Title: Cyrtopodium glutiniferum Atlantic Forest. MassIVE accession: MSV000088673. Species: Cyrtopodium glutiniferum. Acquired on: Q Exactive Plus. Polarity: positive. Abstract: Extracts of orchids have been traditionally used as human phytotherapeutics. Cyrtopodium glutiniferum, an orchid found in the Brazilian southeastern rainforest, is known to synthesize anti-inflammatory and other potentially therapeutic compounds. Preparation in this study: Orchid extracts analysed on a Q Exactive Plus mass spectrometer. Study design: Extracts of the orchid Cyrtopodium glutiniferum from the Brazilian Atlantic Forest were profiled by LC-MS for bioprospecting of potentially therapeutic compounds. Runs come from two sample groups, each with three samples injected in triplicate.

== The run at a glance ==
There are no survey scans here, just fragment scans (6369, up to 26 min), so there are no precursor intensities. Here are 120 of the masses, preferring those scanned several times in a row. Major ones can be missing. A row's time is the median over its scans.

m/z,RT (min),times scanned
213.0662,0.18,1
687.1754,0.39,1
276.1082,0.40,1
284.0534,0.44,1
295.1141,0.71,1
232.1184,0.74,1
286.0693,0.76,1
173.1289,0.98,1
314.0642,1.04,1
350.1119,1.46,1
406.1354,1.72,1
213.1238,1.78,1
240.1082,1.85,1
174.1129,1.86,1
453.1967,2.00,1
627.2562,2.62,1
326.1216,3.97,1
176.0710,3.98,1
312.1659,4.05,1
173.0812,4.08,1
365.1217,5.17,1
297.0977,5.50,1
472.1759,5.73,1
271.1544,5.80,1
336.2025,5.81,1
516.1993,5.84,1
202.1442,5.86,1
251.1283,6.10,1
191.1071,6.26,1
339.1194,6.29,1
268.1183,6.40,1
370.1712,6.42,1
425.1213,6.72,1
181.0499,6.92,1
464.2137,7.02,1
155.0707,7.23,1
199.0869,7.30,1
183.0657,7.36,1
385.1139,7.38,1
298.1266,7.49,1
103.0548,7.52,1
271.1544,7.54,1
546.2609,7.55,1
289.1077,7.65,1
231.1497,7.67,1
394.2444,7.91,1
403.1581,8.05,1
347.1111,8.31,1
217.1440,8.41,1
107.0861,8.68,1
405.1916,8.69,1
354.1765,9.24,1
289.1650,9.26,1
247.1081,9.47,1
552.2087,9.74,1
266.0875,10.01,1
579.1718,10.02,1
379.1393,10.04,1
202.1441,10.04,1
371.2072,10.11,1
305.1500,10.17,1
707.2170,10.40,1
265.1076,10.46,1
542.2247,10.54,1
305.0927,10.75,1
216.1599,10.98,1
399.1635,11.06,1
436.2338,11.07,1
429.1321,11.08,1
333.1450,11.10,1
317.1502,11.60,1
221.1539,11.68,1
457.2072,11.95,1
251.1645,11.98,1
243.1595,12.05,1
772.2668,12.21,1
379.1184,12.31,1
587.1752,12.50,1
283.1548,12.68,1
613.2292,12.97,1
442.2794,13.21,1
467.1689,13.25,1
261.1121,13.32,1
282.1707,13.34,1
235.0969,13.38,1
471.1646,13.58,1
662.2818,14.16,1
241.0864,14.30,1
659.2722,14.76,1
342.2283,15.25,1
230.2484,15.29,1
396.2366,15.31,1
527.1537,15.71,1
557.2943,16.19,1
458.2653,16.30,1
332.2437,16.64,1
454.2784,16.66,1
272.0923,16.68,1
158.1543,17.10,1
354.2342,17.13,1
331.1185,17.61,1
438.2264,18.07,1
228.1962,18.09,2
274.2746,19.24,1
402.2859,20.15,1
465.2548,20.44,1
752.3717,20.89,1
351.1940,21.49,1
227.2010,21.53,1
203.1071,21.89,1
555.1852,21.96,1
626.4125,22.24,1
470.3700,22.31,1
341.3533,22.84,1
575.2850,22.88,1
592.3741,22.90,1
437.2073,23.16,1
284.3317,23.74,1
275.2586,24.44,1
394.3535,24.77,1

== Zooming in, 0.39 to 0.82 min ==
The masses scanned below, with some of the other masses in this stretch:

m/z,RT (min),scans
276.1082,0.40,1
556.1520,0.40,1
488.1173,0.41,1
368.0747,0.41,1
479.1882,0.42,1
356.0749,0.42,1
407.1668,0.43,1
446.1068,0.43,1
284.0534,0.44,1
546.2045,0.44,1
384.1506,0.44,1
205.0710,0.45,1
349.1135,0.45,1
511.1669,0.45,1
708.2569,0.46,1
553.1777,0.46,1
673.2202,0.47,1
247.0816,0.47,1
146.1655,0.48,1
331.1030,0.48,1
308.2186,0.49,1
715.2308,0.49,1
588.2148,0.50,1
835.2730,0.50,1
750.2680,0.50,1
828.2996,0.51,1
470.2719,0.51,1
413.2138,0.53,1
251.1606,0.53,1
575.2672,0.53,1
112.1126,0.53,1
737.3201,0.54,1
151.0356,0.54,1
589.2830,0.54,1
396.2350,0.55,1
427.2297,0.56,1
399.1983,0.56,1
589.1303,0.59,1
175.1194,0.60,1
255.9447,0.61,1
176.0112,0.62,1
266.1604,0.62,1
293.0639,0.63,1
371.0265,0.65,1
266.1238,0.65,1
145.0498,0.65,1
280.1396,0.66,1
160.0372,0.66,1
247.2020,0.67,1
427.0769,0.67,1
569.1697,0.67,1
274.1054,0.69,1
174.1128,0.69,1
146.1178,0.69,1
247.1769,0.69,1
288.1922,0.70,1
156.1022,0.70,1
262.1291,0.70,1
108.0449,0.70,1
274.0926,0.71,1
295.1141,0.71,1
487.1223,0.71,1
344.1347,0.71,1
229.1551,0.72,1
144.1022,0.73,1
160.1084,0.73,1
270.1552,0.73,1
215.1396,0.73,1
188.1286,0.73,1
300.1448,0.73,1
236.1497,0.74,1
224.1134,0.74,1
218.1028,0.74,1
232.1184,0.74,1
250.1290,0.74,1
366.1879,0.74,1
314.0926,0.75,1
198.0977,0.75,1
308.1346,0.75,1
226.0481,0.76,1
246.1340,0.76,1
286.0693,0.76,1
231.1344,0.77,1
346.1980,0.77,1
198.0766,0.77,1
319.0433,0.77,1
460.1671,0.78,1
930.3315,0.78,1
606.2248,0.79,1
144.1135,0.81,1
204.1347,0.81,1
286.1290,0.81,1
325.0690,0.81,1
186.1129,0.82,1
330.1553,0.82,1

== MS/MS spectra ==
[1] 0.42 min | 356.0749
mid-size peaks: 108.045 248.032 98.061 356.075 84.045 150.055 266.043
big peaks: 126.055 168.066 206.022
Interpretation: Ion formula C11H19NO10P+; adduct and structure open. Confidence 0.91. Likely class: Organooxygen compounds.
Peak assignments:
  m/z 356.075 C11H19NO10P+ (precursor)
  m/z 248.032 C8H11NO6P+ (loss of C3H8O4)
  m/z 206.022 C6H9NO5P+ (loss of C5H10O5)
  m/z 168.066 C8H10NO3+ (loss of C3H9O7P)
  m/z 150.055 C8H8NO2+
  m/z 126.055 C6H8NO2+
  m/z 108.045 C6H6NO+
  m/z 98.061 C5H8NO+
  m/z 84.045 C4H6NO+

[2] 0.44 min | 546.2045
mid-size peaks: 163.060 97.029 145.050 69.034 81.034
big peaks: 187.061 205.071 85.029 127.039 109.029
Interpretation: C20H36NO16+; most likely C20H32O16 as [M+NH4]+. No structure assigned. Confidence 0.93.
Peak assignments:
  m/z 205.071 C8H13O6+
  m/z 187.061 C8H11O5+
  m/z 163.060 C6H11O5+
  m/z 145.050 C6H9O4+
  m/z 127.039 C6H7O3+
  m/z 109.029 C6H5O2+
  m/z 97.029 C5H5O2+
  m/z 85.029 C4H5O2+
  m/z 81.034 C5H5O+
  m/z 69.034 C4H5O+

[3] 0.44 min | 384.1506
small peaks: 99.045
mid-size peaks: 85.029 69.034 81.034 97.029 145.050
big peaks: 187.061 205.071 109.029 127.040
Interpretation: C14H26NO11+; most likely C14H22O11 as [M+NH4]+. No structure assigned. Confidence 0.96.
Peak assignments:
  m/z 205.071 C8H13O6+ (loss of C6H13NO5)
  m/z 187.061 C8H11O5+ (loss of C6H15NO6)
  m/z 145.050 C6H9O4+
  m/z 127.040 C6H7O3+
  m/z 109.029 C6H5O2+
  m/z 99.045 C5H7O2+
  m/z 97.029 C5H5O2+
  m/z 85.029 C4H5O2+
  m/z 81.034 C5H5O+
  m/z 69.034 C4H5O+

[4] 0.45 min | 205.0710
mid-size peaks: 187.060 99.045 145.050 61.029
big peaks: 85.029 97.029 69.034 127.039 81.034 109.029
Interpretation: Ion formula C8H13O6+; adduct and structure open. Confidence 0.99.
Peak assignments:
  m/z 187.060 C8H11O5+ (loss of H2O)
  m/z 145.050 C6H9O4+ (loss of C2H4O2)
  m/z 127.039 C6H7O3+ (loss of C2H6O3)
  m/z 109.029 C6H5O2+
  m/z 99.045 C5H7O2+ (loss of C3H6O4)
  m/z 97.029 C5H5O2+ (loss of C3H8O4)
  m/z 85.029 C4H5O2+ (loss of C4H8O4)
  m/z 81.034 C5H5O+ (loss of C3H8O5)
  m/z 69.034 C4H5O+ (loss of C4H8O5)
  m/z 61.029 C2H5O2+ (loss of C6H8O4)

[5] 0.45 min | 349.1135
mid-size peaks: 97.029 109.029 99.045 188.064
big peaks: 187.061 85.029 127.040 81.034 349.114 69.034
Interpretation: Comes out with scan 3, and the two masses fit one molecule, C14H22O11, as [M+NH4]+ there and [M+H-H2O]+ here. That would make the ion C14H21O10+.
Peak assignments:
  m/z 349.114 C14H21O10+ (precursor)
  m/z 187.061 C8H11O5+ (loss of C6H10O5)
  m/z 127.040 C6H7O3+
  m/z 109.029 C6H5O2+
  m/z 99.045 C5H7O2+
  m/z 97.029 C5H5O2+
  m/z 85.029 C4H5O2+
  m/z 81.034 C5H5O+
  m/z 69.034 C4H5O+

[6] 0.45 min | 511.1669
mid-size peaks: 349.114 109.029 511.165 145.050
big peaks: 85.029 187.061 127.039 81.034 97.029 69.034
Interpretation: Appears at about the same time as scan 2, and the two masses fit one molecule, C20H32O16, as [M+NH4]+ there and [M+H-H2O]+ here. So this ion is probably C20H31O15+.
Peak assignments:
  m/z 511.165 C20H31O15+ (precursor)
  m/z 349.114 C14H21O10+ (loss of C6H10O5)
  m/z 187.061 C8H11O5+
  m/z 145.050 C6H9O4+
  m/z 127.039 C6H7O3+
  m/z 109.029 C6H5O2+
  m/z 97.029 C5H5O2+
  m/z 85.029 C4H5O2+
  m/z 81.034 C5H5O+
  m/z 69.034 C4H5O+

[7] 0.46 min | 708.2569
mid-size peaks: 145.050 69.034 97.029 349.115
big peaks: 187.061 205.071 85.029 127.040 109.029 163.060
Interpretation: C26H46NO21+; most likely C26H42O21 as [M+NH4]+. No structure assigned. Confidence 0.99. Likely class: Organooxygen compounds.
Peak assignments:
  m/z 349.115 C14H21O10+
  m/z 205.071 C8H13O6+
  m/z 187.061 C8H11O5+
  m/z 163.060 C6H11O5+
  m/z 145.050 C6H9O4+
  m/z 127.040 C6H7O3+
  m/z 109.029 C6H5O2+
  m/z 97.029 C5H5O2+
  m/z 85.029 C4H5O2+
  m/z 69.034 C4H5O+

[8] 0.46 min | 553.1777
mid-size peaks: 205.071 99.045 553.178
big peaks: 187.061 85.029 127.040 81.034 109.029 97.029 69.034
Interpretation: Ion formula C22H33O16+; adduct and structure open. Confidence 0.97.
Peak assignments:
  m/z 553.178 C22H33O16+ (precursor)
  m/z 205.071 C8H13O6+
  m/z 187.061 C8H11O5+
  m/z 127.040 C6H7O3+
  m/z 109.029 C6H5O2+
  m/z 99.045 C5H7O2+
  m/z 97.029 C5H5O2+
  m/z 85.029 C4H5O2+
  m/z 81.034 C5H5O+
  m/z 69.034 C4H5O+

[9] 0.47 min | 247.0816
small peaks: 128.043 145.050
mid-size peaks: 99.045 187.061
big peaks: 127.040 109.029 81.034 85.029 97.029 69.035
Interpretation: Ion formula C10H15O7+; adduct and structure open. Confidence 1.00.
Structure candidates, most likely first:
  CC(=O)OC1C2COC(O2)C(OC(C)=O)C1O as [M+H]+, p=0.09
  cellulose acetate, CC(=O)OCC1OC(O)C(OC(C)=O)C(O)C1O as [M+H-H2O]+, p=0.05
  CC(=O)OC1C2OCC(O2)C(O)C1OC(C)=O as [M+H]+, p=0.04
  CC(=O)OCC1OC(O)(COC(C)=O)C(O)C1O as [M+H-H2O]+, p=0.04
  not listed, p=0.78
Peak assignments:
  m/z 187.061 C8H11O5+ (loss of C2H4O2)
  m/z 145.050 C6H9O4+ (loss of C4H6O3)
  m/z 127.040 C6H7O3+ (loss of C4H8O4)
  m/z 109.029 C6H5O2+ (loss of C4H10O5)
  m/z 99.045 C5H7O2+ (loss of C5H8O5)
  m/z 97.029 C5H5O2+ (loss of C5H10O5)
  m/z 85.029 C4H5O2+ (loss of C6H10O5)
  m/z 81.034 C5H5O+ (loss of C5H10O6)
  m/z 69.035 C4H5O+ (loss of C6H10O6)

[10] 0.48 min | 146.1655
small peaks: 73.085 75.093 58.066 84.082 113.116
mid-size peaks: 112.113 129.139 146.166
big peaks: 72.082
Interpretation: Level 2: spermidine | C7H19N3 | [M+H]+ | NCCCCNCCCN. (Organic nitrogen compounds > Organonitrogen compounds).
Peak assignments:
  m/z 146.166 C7H20N3+ (precursor)
  m/z 129.139 C7H17N2+ (loss of NH3)
  m/z 75.093 C3H11N2+ (loss of C4H9N)
  m/z 72.082 C4H10N+ (loss of C3H10N2)
  m/z 58.066 C3H8N+ (loss of C4H12N2)

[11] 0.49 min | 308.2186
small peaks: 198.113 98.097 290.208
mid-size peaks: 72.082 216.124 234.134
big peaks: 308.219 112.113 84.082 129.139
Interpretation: C13H30N3O5+; most likely C13H29N3O5 as [M+H]+. No structure assigned. Confidence 0.94. Likely class: Organooxygen compounds.
Peak assignments:
  m/z 308.219 C13H30N3O5+ (precursor)
  m/z 290.208 C13H28N3O4+ (loss of H2O)
  m/z 234.134 C10H20NO5+ (loss of C3H10N2)
  m/z 216.124 C10H18NO4+
  m/z 198.113 C10H16NO3+
  m/z 129.139 C7H17N2+ (loss of C6H13NO5)
  m/z 112.113 C7H14N+ (loss of C6H16N2O5)
  m/z 98.097 C6H12N+
  m/z 84.082 C5H10N+
  m/z 72.082 C4H10N+

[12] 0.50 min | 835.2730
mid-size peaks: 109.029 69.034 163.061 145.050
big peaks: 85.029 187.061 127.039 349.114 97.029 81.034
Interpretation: Best ion formula, uncertain: C32H51O25+. Confidence 0.58. Likely class: Organooxygen compounds.
Structure candidates for C32H50O25 [M+H]+, most likely first:
  CC(=O)OC1C(CO)OC(OCC2OC(OC3C(O)C(CO)OC(O)C3OC(C)=O)C(OC(C)=O)C(OC3OC(CO)C(OC(C)=O)C(O)C3O)C2O)C(O)C1O, p=0.20
  CC(=O)OC1C(CO)OC(OCC2OC(OCC3OC(O)C(O)C(OC(C)=O)C3O)C(OC(C)=O)C(OC3OC(CO)C(OC(C)=O)C(O)C3O)C2O)C(O)C1O, p=0.11
  not listed, p=0.69
Peak assignments:
  m/z 349.114 C14H21O10+
  m/z 187.061 C8H11O5+
  m/z 163.061 C6H11O5+
  m/z 145.050 C6H9O4+
  m/z 127.039 C6H7O3+
  m/z 109.029 C6H5O2+
  m/z 97.029 C5H5O2+
  m/z 85.029 C4H5O2+
  m/z 81.034 C5H5O+
  m/z 69.034 C4H5O+

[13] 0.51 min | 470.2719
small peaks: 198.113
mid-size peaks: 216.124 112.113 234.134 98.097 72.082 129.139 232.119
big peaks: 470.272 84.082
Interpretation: C19H40N3O10+; most likely C19H39N3O10 as [M+H]+. No structure assigned. Confidence 0.93. Likely class: Organooxygen compounds.
Structure candidates for C19H39N3O10 [M+H]+, most likely first:
  O=C(CNCCCCNCCCNCC(=O)C(O)C(O)C(O)CO)C(O)C(O)C(O)CO, p=0.11
  NCCCNCCCCNCC(=O)C(O)C(OC1OC(CO)C(O)C(O)C1O)C(O)CO (in silico), p=0.03
  not listed, p=0.86
Peak assignments:
  m/z 470.272 C19H40N3O10+ (precursor)
  m/z 234.134 C10H20NO5+
  m/z 232.119 C10H18NO5+
  m/z 216.124 C10H18NO4+
  m/z 198.113 C10H16NO3+
  m/z 129.139 C7H17N2+
  m/z 112.113 C7H14N+
  m/z 98.097 C6H12N+
  m/z 84.082 C5H10N+
  m/z 72.082 C4H10N+

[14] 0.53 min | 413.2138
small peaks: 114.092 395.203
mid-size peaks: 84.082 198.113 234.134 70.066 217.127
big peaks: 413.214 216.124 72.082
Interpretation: C16H33N2O10+; most likely C16H32N2O10 as [M+H]+. No structure assigned. Confidence 0.97. Likely class: Organooxygen compounds.
Peak assignments:
  m/z 413.214 C16H33N2O10+ (precursor)
  m/z 395.203 C16H31N2O9+ (loss of H2O)
  m/z 234.134 C10H20NO5+ (loss of C6H13NO5)
  m/z 216.124 C10H18NO4+ (loss of C6H15NO6)
  m/z 198.113 C10H16NO3+
  m/z 114.092 C6H12NO+
  m/z 84.082 C5H10N+
  m/z 72.082 C4H10N+
  m/z 70.066 C4H8N+

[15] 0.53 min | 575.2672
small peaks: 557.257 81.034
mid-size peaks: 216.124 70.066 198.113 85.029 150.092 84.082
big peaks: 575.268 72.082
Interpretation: C22H43N2O15+; most likely C22H42N2O15 as [M+H]+. No structure assigned. Confidence 0.96.
Peak assignments:
  m/z 575.268 C22H43N2O15+ (precursor)
  m/z 557.257 C22H41N2O14+ (loss of H2O)
  m/z 216.124 C10H18NO4+
  m/z 198.113 C10H16NO3+
  m/z 150.092 C9H12NO+
  m/z 85.029 C4H5O2+
  m/z 84.082 C5H10N+
  m/z 81.034 C5H5O+
  m/z 72.082 C4H10N+
  m/z 70.066 C4H8N+

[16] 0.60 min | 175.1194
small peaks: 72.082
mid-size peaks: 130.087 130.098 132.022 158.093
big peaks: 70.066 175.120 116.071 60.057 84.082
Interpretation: [M+H]+ of C6H14N4O2: Arginine, NC(N)=NCCCC(N)C(=O)O. Confidence 0.93. Likely class: Carboxylic acids and derivatives.
Structure candidates for C6H14N4O2 [M+H]+, most likely first:
  Arginine, NC(N)=NCCCC(N)C(=O)O, p=0.93
  not listed, p=0.07
Peak assignments:
  m/z 175.120 C6H15N4O2+ (precursor)
  m/z 158.093 C6H12N3O2+ (loss of NH3)
  m/z 130.098 C5H12N3O+ (loss of CH3NO)
  m/z 116.071 C5H10NO2+ (loss of CH5N3)
  m/z 84.082 C5H10N+ (loss of CH5N3O2)
  m/z 72.082 C4H10N+ (loss of C2H5N3O2)
  m/z 70.066 C4H8N+ (loss of C2H7N3O2)

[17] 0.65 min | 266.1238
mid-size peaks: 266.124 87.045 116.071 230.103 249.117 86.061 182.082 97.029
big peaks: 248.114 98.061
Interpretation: Ion formula C10H20NO7+; adduct and structure open. Confidence 1.00. Likely class: Carboxylic acids and derivatives.
Peak assignments:
  m/z 266.124 C10H20NO7+ (precursor)
  m/z 248.114 C10H18NO6+ (loss of H2O)
  m/z 230.103 C10H16NO5+ (loss of 2 H2O)
  m/z 182.082 C9H12NO3+
  m/z 116.071 C5H10NO2+ (loss of C5H10O5)
  m/z 98.061 C5H8NO+ (loss of C5H12O6)
  m/z 97.029 C5H5O2+
  m/z 87.045 C4H7O2+ (loss of C6H13NO5)
  m/z 86.061 C4H8NO+ (loss of C6H12O6)

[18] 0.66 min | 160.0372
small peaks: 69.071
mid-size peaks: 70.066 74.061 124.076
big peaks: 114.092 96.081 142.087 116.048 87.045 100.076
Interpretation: Ion formula C7H7NNaO2+; adduct and structure open. Another ion of the same compound would help confirm this. Much of the strong signal is not assigned to this ion.

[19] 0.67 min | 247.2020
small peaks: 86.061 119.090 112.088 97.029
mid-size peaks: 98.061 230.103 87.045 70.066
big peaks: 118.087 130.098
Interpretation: Best ion formula, uncertain: C12H27N2O3+. Confidence 0.51.
Peak assignments:
  m/z 118.087 C5H12NO2+ (loss of C7H15NO)
  m/z 98.061 C5H8NO+
  m/z 97.029 C5H5O2+
  m/z 87.045 C4H7O2+ (loss of C8H20N2O)
  m/z 86.061 C4H8NO+ (loss of C8H19NO2)
  m/z 70.066 C4H8N+ (loss of C8H19NO3)

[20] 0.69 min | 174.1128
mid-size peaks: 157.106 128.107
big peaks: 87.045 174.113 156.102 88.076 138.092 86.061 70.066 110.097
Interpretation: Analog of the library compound (CC(CO)NCCCC(=O)O); mass difference +12.0000, +C. That gives C8H15NO3 ([M+H]+). The link is tentative.
Peak assignments:
  m/z 174.113 C8H16NO3+ (precursor)
  m/z 156.102 C8H14NO2+ (loss of H2O)
  m/z 138.092 C8H12NO+ (loss of 2 H2O)
  m/z 110.097 C7H12N+ (loss of CH2O2 + H2O)
  m/z 88.076 C4H10NO+ (loss of C4H6O2)
  m/z 87.045 C4H7O2+ (loss of C4H9NO)
  m/z 86.061 C4H8NO+ (loss of C4H8O2)
  m/z 70.066 C4H8N+ (loss of C4H8O3)

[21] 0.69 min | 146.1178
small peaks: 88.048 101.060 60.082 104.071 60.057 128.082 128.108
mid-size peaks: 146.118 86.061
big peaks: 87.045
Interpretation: Ion formula C7H16NO2+; adduct and structure open. Confidence 1.00.
Peak assignments:
  m/z 146.118 C7H16NO2+ (precursor)
  m/z 104.071 C4H10NO2+ (loss of C3H6)
  m/z 101.060 C5H9O2+ (loss of C2H7N)
  m/z 87.045 C4H7O2+ (loss of C3H9N)
  m/z 86.061 C4H8NO+ (loss of C3H8O)
  m/z 60.082 C3H10N+ (loss of C4H6O2)

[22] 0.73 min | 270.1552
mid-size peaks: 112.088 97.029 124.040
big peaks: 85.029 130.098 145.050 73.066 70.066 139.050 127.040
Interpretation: Ion formula C10H24NO7+; adduct and structure open. Confidence 0.98.
Peak assignments:
  m/z 145.050 C6H9O4+
  m/z 127.040 C6H7O3+
  m/z 97.029 C5H5O2+
  m/z 85.029 C4H5O2+
  m/z 73.066 C4H9O+ (loss of C6H15NO6)

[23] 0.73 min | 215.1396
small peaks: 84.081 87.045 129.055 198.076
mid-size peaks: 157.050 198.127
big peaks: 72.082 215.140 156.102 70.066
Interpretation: C10H19N2O3+; most likely C10H18N2O3 as [M+H]+. No structure assigned. Confidence 0.93. Likely class: Carboxylic acids and derivatives.
Peak assignments:
  m/z 215.140 C10H19N2O3+ (precursor)
  m/z 156.102 C8H14NO2+ (loss of C2H5NO)
  m/z 129.055 C6H9O3+ (loss of C4H10N2)
  m/z 87.045 C4H7O2+ (loss of C6H12N2O)
  m/z 84.081 C5H10N+ (loss of C5H9NO3)
  m/z 72.082 C4H10N+ (loss of C6H9NO3)
  m/z 70.066 C4H8N+ (loss of C6H11NO3)

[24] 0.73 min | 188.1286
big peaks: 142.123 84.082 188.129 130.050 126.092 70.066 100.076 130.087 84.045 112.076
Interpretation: C9H18NO3+; most likely C9H17NO3 as [M+H]+. No structure assigned. Confidence 0.92.
Peak assignments:
  m/z 188.129 C9H18NO3+ (precursor)
  m/z 142.123 C8H16NO+ (loss of CH2O2)
  m/z 130.087 C6H12NO2+ (loss of C3H6O)
  m/z 130.050 C5H8NO3+ (loss of C4H10)
  m/z 126.092 C7H12NO+ (loss of C2H6O2)
  m/z 112.076 C6H10NO+ (loss of C3H8O2)
  m/z 100.076 C5H10NO+ (loss of C4H8O2)
  m/z 84.082 C5H10N+ (loss of C4H8O3)
  m/z 84.045 C4H6NO+ (loss of C5H12O2)
  m/z 70.066 C4H8N+ (loss of C5H10O3)

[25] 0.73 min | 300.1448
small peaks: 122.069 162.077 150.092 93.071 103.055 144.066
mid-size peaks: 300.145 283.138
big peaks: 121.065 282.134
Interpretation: C14H22NO6+; most likely C14H21NO6 as [M+H]+. No structure assigned. Confidence 1.00.
Structure candidates for C14H21NO6 [M+H]+, most likely first:
  Oc1ccc(CCNCC2(O)OCC(O)C(O)C2O)cc1 (in silico), p=0.06
  OCC1OC(O)(CNCCc2ccc(O)cc2)C(O)C1O (in silico), p=0.05
  not listed, p=0.89
Peak assignments:
  m/z 300.145 C14H22NO6+ (precursor)
  m/z 282.134 C14H20NO5+ (loss of H2O)
  m/z 162.077 C6H12NO4+ (loss of C8H10O2)
  m/z 150.092 C9H12NO+ (loss of C5H10O5)
  m/z 121.065 C8H9O+ (loss of C6H13NO5)
  m/z 93.071 C7H9+

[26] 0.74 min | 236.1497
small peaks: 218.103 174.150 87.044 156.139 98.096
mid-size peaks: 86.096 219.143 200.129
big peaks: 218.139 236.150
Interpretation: C10H22NO5+; most likely C10H21NO5 as [M+H]+. No structure assigned. Confidence 0.97.
Peak assignments:
  m/z 236.150 C10H22NO5+ (precursor)
  m/z 218.139 C10H20NO4+ (loss of H2O)
  m/z 200.129 C10H18NO3+ (loss of 2 H2O)
  m/z 174.150 C9H20NO2+ (loss of CH2O3)
  m/z 156.139 C9H18NO+ (loss of CH4O4)
  m/z 98.096 C6H12N+ (loss of C4H10O5)
  m/z 87.044 C4H7O2+ (loss of C6H15NO3)
  m/z 86.096 C5H12N+ (loss of C5H10O5)

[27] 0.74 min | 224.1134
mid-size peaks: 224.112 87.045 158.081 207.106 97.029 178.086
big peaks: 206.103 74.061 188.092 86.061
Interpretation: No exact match. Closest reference: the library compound, CC(NC(C=O)C(O)C(O)C(O)CO)C(O)O ([M+H]+ 254.1234), shifted by -30.0106 (-CH2O). Formula C8H17NO6, [M+H]+. The link is tentative.
Peak assignments:
  m/z 224.112 C8H18NO6+ (precursor)
  m/z 206.103 C8H16NO5+ (loss of H2O)
  m/z 188.092 C8H14NO4+ (loss of 2 H2O)
  m/z 158.081 C7H12NO3+
  m/z 97.029 C5H5O2+
  m/z 86.061 C4H8NO+ (loss of C4H10O5)
  m/z 74.061 C3H8NO+ (loss of C5H10O5)

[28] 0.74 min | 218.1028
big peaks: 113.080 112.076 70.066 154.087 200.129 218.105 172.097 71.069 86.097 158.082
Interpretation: C9H16NO5+; most likely C9H15NO5 as [M+H]+. No structure assigned. Confidence 0.98.
Peak assignments:
  m/z 218.105 C9H16NO5+ (precursor)
  m/z 172.097 C8H14NO3+ (loss of CH2O2)
  m/z 158.082 C7H12NO3+ (loss of C2H4O2)
  m/z 154.087 C8H12NO2+ (loss of CH2O2 + H2O)
  m/z 112.076 C6H10NO+ (loss of C3H6O4)
  m/z 86.097 C5H12N+ (loss of C4H4O5)
  m/z 70.066 C4H8N+ (loss of C5H8O5)

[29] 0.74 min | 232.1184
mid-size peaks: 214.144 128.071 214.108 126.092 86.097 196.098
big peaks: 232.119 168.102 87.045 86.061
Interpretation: Ion formula C10H18NO5+; adduct and structure open. Confidence 0.99.
Peak assignments:
  m/z 232.119 C10H18NO5+ (precursor)
  m/z 214.108 C10H16NO4+ (loss of H2O)
  m/z 196.098 C10H14NO3+ (loss of 2 H2O)
  m/z 168.102 C9H14NO2+ (loss of CH2O2 + H2O)
  m/z 128.071 C6H10NO2+ (loss of C4H8O3)
  m/z 126.092 C7H12NO+ (loss of C3H6O4)
  m/z 87.045 C4H7O2+ (loss of C6H11NO3)
  m/z 86.097 C5H12N+ (loss of C5H6O5)
  m/z 86.061 C4H8NO+ (loss of C6H10O4)

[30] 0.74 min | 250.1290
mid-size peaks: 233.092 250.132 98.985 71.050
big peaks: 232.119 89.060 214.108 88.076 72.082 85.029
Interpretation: C10H20NO6+; most likely C10H19NO6 as [M+H]+. No structure assigned. Confidence 0.92.
Structure candidates for C10H19NO6 [M+H]+, most likely first:
  CCCC(=O)NC1C(O)OC(CO)C(O)C1O, p=0.07
  N-[3,4,5-trihydroxy-6-(hydroxymethyl)oxan-2-yl]butanamide, CCCC(=O)NC1OC(CO)C(O)C(O)C1O, p=0.05
  not listed, p=0.88
Peak assignments:
  m/z 250.132 C10H20NO6+ (precursor)
  m/z 232.119 C10H18NO5+ (loss of H2O)
  m/z 214.108 C10H16NO4+ (loss of 2 H2O)
  m/z 89.060 C4H9O2+ (loss of C6H11NO4)
  m/z 88.076 C4H10NO+ (loss of C6H10O5)
  m/z 85.029 C4H5O2+ (loss of C6H15NO4)
  m/z 72.082 C4H10N+ (loss of C6H10O6)
  m/z 71.050 C4H7O+ (loss of C6H13NO5)

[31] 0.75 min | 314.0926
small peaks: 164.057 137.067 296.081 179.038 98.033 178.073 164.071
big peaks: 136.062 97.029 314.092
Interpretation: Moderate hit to 5'-Deoxy-5'-(methylsulfinyl)adenosine, CS(=O)CC1OC(n2cnc3c(N)ncnc32)C(O)C1O; C11H15N5O4S as [M+H]+. The formula is firmer than the structure. Compound class: Nucleosides, nucleotides, and analogues > 5'-deoxyribonucleosides.
Peak assignments:
  m/z 314.092 C11H16N5O4S+ (precursor)
  m/z 178.073 C7H8N5O+ (loss of C4H8O3S)
  m/z 164.057 C6H6N5O+ (loss of C5H10O3S)
  m/z 136.062 C5H6N5+ (loss of C6H10O4S)
  m/z 97.029 C5H5O2+

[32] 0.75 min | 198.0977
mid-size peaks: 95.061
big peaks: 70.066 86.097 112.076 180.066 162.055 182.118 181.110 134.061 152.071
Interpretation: Best ion formula, uncertain: C6H16NO6+.

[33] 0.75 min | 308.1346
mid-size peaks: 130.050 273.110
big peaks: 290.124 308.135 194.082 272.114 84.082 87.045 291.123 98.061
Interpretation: C12H22NO8+; most likely C12H21NO8 as [M+H]+. No structure assigned. Confidence 0.92.
Peak assignments:
  m/z 308.135 C12H22NO8+ (precursor)
  m/z 290.124 C12H20NO7+ (loss of H2O)
  m/z 272.114 C12H18NO6+ (loss of 2 H2O)
  m/z 194.082 C10H12NO3+
  m/z 130.050 C5H8NO3+ (loss of C7H14O5)
  m/z 98.061 C5H8NO+
  m/z 87.045 C4H7O2+
  m/z 84.082 C5H10N+

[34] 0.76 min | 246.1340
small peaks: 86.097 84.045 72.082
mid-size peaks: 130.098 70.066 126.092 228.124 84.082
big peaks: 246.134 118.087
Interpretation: Ion formula C11H20NO5+; adduct and structure open. Confidence 0.99.
Peak assignments:
  m/z 246.134 C11H20NO5+ (precursor)
  m/z 228.124 C11H18NO4+ (loss of H2O)
  m/z 126.092 C7H12NO+ (loss of C4H8O4)
  m/z 118.087 C5H12NO2+ (loss of C6H8O3)
  m/z 86.097 C5H12N+ (loss of C6H8O5)
  m/z 84.082 C5H10N+ (loss of C6H10O5)
  m/z 84.045 C4H6NO+ (loss of C7H14O4)
  m/z 72.082 C4H10N+ (loss of C7H10O5)
  m/z 70.066 C4H8N+ (loss of C7H12O5)

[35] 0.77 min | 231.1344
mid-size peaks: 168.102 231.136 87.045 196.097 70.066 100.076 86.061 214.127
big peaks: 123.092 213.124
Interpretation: C10H19N2O4+; most likely C10H18N2O4 as [M+H]+. No structure assigned. Confidence 0.72.
Peak assignments:
  m/z 231.136 C10H19N2O4+ (precursor)
  m/z 213.124 C10H17N2O3+ (loss of H2O)
  m/z 196.097 C10H14NO3+ (loss of H2O + NH3)
  m/z 168.102 C9H14NO2+ (loss of CH5NO2)
  m/z 123.092 C7H11N2+ (loss of C3H8O4)
  m/z 100.076 C5H10NO+ (loss of C5H9NO3)
  m/z 87.045 C4H7O2+ (loss of C6H12N2O2)
  m/z 86.061 C4H8NO+ (loss of C6H11NO3)
  m/z 70.066 C4H8N+ (loss of C6H11NO4)

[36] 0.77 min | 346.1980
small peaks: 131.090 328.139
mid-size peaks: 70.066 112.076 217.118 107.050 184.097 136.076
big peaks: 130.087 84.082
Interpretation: Ion formula C15H28N3O6+; adduct and structure open. Confidence 0.98.
Peak assignments:
  m/z 184.097 C9H14NO3+ (loss of C6H14N2O3)
  m/z 136.076 C8H10NO+
  m/z 130.087 C6H12NO2+
  m/z 112.076 C6H10NO+
  m/z 107.050 C7H7O+
  m/z 84.082 C5H10N+
  m/z 70.066 C4H8N+

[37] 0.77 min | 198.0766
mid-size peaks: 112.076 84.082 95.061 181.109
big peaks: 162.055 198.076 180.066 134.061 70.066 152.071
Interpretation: C9H12NO4+; most likely C9H11NO4 as [M+H]+. No structure assigned. Confidence 0.92.
Peak assignments:
  m/z 198.076 C9H12NO4+ (precursor)
  m/z 180.066 C9H10NO3+ (loss of H2O)
  m/z 162.055 C9H8NO2+ (loss of 2 H2O)
  m/z 152.071 C8H10NO2+ (loss of CH2O2)
  m/z 134.061 C8H8NO+ (loss of CH2O2 + H2O)
  m/z 112.076 C6H10NO+ (loss of C3H2O3)
  m/z 84.082 C5H10N+ (loss of C4H2O4)
  m/z 70.066 C4H8N+ (loss of C5H4O4)

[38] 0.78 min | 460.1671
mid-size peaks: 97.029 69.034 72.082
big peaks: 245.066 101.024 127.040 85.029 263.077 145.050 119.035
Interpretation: C16H30NO14+; most likely C16H26O14 as [M+NH4]+. No structure assigned. Confidence 0.99.
Structure candidates for C16H26O14 [M+NH4]+, most likely first:
  O=C(O)CCC(=O)OCC1OC(OC2C(CO)OC(O)C(O)C2O)C(O)C(O)C1O, p=0.10
  O=C(O)CCC(=O)OCC1OC(OC2(CO)OC(CO)C(O)C2O)C(O)C(O)C1O, p=0.05
  not listed, p=0.85
Peak assignments:
  m/z 263.077 C10H15O8+ (loss of C6H15NO6)
  m/z 245.066 C10H13O7+
  m/z 145.050 C6H9O4+
  m/z 127.040 C6H7O3+
  m/z 119.035 C4H7O4+
  m/z 101.024 C4H5O3+
  m/z 97.029 C5H5O2+
  m/z 85.029 C4H5O2+
  m/z 69.034 C4H5O+

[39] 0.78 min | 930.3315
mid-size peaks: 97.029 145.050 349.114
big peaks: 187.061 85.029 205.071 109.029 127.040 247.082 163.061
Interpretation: C34H60NO28+; most likely C34H56O28 as [M+NH4]+. No structure assigned. Confidence 0.93. Likely class: Organooxygen compounds.
Peak assignments:
  m/z 349.114 C14H21O10+
  m/z 247.082 C10H15O7+
  m/z 205.071 C8H13O6+
  m/z 187.061 C8H11O5+
  m/z 163.061 C6H11O5+
  m/z 145.050 C6H9O4+
  m/z 127.040 C6H7O3+
  m/z 109.029 C6H5O2+
  m/z 97.029 C5H5O2+
  m/z 85.029 C4H5O2+

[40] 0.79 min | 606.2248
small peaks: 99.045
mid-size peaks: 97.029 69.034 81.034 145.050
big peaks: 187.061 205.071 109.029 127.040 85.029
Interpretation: C22H40NO18+; most likely C22H36O18 as [M+NH4]+. No structure assigned. Confidence 0.99. Likely class: Organooxygen compounds.
Peak assignments:
  m/z 205.071 C8H13O6+
  m/z 187.061 C8H11O5+
  m/z 145.050 C6H9O4+
  m/z 127.040 C6H7O3+
  m/z 109.029 C6H5O2+
  m/z 99.045 C5H7O2+
  m/z 97.029 C5H5O2+
  m/z 85.029 C4H5O2+
  m/z 81.034 C5H5O+
  m/z 69.034 C4H5O+

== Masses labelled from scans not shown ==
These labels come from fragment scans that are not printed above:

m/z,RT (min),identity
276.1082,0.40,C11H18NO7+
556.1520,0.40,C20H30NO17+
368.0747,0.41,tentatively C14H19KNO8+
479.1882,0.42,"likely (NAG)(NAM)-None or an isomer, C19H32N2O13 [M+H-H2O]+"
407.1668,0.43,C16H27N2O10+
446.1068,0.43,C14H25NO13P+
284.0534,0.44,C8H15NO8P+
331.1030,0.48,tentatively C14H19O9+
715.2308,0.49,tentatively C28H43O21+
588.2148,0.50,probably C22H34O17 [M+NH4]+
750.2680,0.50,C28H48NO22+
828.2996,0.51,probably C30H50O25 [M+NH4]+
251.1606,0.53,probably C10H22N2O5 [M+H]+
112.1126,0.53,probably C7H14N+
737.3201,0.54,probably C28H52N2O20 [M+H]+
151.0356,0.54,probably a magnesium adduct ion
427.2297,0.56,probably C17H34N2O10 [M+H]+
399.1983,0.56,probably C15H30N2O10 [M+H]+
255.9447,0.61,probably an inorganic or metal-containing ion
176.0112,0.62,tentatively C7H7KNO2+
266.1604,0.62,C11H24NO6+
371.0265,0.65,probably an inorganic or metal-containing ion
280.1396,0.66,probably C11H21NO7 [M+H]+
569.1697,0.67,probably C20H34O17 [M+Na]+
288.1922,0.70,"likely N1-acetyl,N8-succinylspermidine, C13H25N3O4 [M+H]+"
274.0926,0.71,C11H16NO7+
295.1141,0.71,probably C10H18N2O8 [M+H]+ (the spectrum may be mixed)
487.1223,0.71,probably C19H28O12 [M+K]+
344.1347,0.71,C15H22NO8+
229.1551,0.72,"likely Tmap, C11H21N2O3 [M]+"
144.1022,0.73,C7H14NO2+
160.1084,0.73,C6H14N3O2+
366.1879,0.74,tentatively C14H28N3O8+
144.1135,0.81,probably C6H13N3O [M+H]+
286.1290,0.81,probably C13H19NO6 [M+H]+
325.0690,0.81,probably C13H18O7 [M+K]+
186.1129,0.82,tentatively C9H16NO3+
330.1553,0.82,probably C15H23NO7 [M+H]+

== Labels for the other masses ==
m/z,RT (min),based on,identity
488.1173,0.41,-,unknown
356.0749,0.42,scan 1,C11H19NO10P+
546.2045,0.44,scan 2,probably C20H32O16 [M+NH4]+
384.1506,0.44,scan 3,probably C14H22O11 [M+NH4]+
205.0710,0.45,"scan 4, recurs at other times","C8H13O6+ (perhaps background, or a peak's tail)"
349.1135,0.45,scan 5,C14H21O10+
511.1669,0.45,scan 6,C20H31O15+
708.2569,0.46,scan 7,probably C26H42O21 [M+NH4]+
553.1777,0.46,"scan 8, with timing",probably [M+H-H2O]+ of the molecule that gives 588.2148 (C22H34O17)
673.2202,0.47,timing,probably [M+H-H2O]+ of the molecule that gives 708.2569 (C26H42O21)
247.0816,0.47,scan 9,C10H15O7+
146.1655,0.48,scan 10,"putatively spermidine, C7H19N3 [M+H]+"
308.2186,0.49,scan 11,probably C13H29N3O5 [M+H]+
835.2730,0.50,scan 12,tentatively C32H51O25+
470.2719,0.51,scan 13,probably C19H39N3O10 [M+H]+
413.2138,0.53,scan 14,probably C16H32N2O10 [M+H]+
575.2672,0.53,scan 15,probably C22H42N2O15 [M+H]+
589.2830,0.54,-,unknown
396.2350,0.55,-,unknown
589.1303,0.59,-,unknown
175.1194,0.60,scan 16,"Arginine, C6H14N4O2 [M+H]+"
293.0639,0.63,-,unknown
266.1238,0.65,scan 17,C10H20NO7+
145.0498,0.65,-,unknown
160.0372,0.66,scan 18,probably C7H7NNaO2+ (the spectrum may be mixed)
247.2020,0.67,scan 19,tentatively C12H27N2O3+
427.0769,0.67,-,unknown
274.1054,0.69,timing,probably [M+K]+ of the molecule that gives 236.1497 (C10H21NO5)
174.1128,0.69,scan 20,probably C8H15NO3 [M+H]+
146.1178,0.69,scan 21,C7H16NO2+
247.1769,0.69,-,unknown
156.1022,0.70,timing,probably [M+H-H2O]+ of the molecule that gives 174.1128 (C8H15NO3)
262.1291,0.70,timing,probably [M+H-H2O]+ of the molecule that gives 280.1396 (C11H21NO7)
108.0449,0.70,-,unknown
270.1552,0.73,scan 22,C10H24NO7+
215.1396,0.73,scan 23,probably C10H18N2O3 [M+H]+
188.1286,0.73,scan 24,probably C9H17NO3 [M+H]+
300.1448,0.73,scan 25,probably C14H21NO6 [M+H]+
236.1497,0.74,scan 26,probably C10H21NO5 [M+H]+
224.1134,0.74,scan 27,probably C8H17NO6 [M+H]+
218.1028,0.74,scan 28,probably C9H15NO5 [M+H]+
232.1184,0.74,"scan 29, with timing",probably [M+H-H2O]+ of the molecule that gives 250.1290 (C10H19NO6)
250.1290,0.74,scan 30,probably C10H19NO6 [M+H]+
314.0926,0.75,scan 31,"tentatively 5'-Deoxy-5'-(methylsulfinyl)adenosine or an isomer, C11H15N5O4S [M+H]+"
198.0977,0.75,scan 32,tentatively C6H16NO6+
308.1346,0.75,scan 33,probably C12H21NO8 [M+H]+
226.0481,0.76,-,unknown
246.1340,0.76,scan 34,C11H20NO5+
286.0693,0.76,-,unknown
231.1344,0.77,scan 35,probably C10H18N2O4 [M+H]+
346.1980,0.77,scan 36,C15H28N3O6+
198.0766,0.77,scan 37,probably C9H11NO4 [M+H]+
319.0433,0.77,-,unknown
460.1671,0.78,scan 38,probably C16H26O14 [M+NH4]+
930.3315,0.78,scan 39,probably C34H56O28 [M+NH4]+
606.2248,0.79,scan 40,probably C22H36O18 [M+NH4]+
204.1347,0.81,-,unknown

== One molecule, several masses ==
- At 0.46 min, 2 masses probably come from one molecule, C26H42O21: 708.2569 [M+NH4]+ and 673.2202 [M+H-H2O]+.
- At 0.50 min, 2 masses probably come from one molecule, C22H34O17: 588.2148 [M+NH4]+ and 553.1777 [M+H-H2O]+.
- At 0.66 min, 2 masses probably come from one molecule, C11H21NO7: 280.1396 [M+H]+ and 262.1291 [M+H-H2O]+.
- At 0.69 min, 2 masses probably come from one molecule, C8H15NO3: 174.1128 [M+H]+ and 156.1022 [M+H-H2O]+.
- At 0.74 min, 2 masses probably come from one molecule, C10H21NO5: 236.1497 [M+H]+ and 274.1054 [M+K]+.
- At 0.74 min, 2 masses probably come from one molecule, C10H19NO6: 250.1290 [M+H]+ and 232.1184 [M+H-H2O]+.